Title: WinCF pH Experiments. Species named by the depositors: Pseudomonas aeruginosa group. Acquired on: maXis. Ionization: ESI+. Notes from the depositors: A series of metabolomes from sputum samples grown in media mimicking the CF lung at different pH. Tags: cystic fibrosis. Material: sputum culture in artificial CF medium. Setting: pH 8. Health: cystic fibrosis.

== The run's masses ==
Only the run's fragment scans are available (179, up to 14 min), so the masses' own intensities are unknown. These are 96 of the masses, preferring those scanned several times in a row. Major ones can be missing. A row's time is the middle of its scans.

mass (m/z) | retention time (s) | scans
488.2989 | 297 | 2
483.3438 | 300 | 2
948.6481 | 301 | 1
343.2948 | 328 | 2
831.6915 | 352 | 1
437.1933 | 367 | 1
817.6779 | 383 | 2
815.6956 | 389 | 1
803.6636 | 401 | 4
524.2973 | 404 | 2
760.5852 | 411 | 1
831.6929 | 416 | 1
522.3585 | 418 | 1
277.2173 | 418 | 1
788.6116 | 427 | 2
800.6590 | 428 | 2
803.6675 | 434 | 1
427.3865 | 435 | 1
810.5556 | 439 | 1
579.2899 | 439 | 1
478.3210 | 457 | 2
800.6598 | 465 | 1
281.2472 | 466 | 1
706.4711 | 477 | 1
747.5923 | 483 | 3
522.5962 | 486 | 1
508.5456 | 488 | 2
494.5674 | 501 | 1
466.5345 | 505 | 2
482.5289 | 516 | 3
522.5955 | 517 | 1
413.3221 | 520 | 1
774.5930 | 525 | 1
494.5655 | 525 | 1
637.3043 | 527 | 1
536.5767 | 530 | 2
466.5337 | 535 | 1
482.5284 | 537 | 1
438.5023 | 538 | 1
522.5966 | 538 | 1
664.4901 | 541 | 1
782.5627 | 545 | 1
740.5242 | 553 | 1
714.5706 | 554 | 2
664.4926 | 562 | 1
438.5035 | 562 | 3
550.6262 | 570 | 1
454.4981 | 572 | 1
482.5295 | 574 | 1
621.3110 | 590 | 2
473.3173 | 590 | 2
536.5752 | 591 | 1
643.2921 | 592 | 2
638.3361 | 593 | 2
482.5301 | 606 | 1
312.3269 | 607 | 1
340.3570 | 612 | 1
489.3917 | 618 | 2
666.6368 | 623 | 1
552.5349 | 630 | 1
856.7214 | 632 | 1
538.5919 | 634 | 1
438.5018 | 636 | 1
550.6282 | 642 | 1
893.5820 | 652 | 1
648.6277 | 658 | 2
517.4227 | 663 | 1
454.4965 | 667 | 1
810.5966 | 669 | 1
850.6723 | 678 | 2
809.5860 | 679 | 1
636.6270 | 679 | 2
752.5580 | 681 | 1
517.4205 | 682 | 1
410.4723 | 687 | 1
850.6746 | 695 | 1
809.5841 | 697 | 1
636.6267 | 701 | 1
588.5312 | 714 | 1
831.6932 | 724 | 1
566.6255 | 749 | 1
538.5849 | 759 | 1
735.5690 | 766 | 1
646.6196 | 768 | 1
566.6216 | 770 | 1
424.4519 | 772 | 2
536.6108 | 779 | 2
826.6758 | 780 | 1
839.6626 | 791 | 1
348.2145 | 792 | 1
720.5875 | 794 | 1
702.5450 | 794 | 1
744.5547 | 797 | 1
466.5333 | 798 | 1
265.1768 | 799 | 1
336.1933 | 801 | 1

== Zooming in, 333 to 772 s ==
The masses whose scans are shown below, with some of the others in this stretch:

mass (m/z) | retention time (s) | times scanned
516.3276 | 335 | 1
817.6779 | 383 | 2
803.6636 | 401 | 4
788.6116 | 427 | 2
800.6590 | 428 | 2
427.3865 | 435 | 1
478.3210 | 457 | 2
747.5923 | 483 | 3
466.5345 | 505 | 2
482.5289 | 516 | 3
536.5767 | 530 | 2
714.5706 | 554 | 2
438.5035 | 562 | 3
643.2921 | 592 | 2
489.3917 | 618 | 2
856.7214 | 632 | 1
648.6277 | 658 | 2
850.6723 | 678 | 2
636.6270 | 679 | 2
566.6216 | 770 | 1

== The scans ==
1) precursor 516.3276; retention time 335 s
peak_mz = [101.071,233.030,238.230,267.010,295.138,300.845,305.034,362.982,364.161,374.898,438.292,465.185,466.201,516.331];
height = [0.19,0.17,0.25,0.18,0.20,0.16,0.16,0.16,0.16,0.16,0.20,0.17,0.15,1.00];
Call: Best ion formula, uncertain: C28H47NNaO6+. This ion alone may not settle the call.

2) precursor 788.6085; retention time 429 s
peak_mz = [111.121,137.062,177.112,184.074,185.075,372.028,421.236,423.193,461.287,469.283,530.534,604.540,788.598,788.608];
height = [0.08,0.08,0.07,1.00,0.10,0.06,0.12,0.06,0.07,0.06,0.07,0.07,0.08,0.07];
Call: Best ion formula, uncertain: C44H85NO8P+. The selected precursor is its M+2 isotope peak.

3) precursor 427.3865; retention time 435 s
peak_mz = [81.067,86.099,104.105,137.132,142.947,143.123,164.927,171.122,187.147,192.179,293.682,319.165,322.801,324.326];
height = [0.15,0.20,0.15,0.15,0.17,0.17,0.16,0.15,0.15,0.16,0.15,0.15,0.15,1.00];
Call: Best ion formula, uncertain: C25H51N2O3+. A better scan would help confirm this. Some main peaks are unassigned, so the spectrum may be mixed.

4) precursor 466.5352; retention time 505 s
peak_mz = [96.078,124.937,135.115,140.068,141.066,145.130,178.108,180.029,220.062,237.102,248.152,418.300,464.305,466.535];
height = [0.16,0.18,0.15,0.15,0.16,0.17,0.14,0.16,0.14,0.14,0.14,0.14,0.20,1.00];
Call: Best ion formula, uncertain: C32H68N+. A better scan would help confirm this. Some main peaks are unassigned, so the spectrum may be mixed.

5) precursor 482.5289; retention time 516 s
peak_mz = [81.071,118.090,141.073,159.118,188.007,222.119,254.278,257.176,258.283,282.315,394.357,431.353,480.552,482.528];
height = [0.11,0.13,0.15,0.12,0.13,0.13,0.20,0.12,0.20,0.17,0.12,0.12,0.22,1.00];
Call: Ion formula C32H68NO+; adduct and structure open. A better scan would help confirm this.

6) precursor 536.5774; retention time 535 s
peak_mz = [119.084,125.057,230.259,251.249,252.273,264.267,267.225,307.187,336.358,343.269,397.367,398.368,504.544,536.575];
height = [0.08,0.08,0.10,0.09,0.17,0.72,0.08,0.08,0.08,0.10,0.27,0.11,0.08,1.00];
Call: Best ion formula, uncertain: C36H74NO+.

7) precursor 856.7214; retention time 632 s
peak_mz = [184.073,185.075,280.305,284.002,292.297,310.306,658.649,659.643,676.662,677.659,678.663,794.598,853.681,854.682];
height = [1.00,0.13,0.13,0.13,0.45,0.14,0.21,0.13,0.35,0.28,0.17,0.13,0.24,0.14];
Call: Tentatively the lipid PC O-42:2 (C50H98NO7P, [M+H]+). A better scan would help confirm this.
Peaks: m/z 677.659 C48H85O+; m/z 676.662 C44H86NO3+; m/z 659.643 C41H88O3P+; m/z 658.649 C44H84NO2+

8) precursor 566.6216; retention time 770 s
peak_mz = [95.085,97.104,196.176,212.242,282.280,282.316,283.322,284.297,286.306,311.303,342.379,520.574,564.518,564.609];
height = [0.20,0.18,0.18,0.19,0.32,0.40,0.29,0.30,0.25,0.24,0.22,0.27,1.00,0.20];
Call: Best ion formula, uncertain: C38H80NO+. A better scan would help confirm this. Some main peaks are unassigned, so the spectrum may be mixed.

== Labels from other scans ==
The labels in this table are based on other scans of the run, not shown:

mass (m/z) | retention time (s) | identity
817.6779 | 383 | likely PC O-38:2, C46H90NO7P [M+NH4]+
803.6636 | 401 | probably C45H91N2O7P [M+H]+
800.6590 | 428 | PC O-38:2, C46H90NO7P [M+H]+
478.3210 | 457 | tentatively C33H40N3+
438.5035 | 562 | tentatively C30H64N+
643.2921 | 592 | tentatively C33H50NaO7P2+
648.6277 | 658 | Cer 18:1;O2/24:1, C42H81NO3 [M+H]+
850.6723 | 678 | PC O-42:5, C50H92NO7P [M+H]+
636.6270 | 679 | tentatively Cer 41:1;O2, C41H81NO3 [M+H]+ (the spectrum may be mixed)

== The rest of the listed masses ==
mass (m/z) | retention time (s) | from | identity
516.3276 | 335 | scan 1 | tentatively C28H47NNaO6+
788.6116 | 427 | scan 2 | perhaps an isotope peak of C44H85NO8P+
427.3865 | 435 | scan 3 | tentatively C25H51N2O3+ (the spectrum may be mixed)
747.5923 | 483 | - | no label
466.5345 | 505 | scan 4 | tentatively C32H68N+ (the spectrum may be mixed)
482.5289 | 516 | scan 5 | probably C32H68NO+
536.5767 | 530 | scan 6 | tentatively C36H74NO+
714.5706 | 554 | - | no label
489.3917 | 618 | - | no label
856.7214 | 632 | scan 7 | tentatively PC O-42:2, C50H98NO7P [M+H]+
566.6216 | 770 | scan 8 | tentatively C38H80NO+ (the spectrum may be mixed)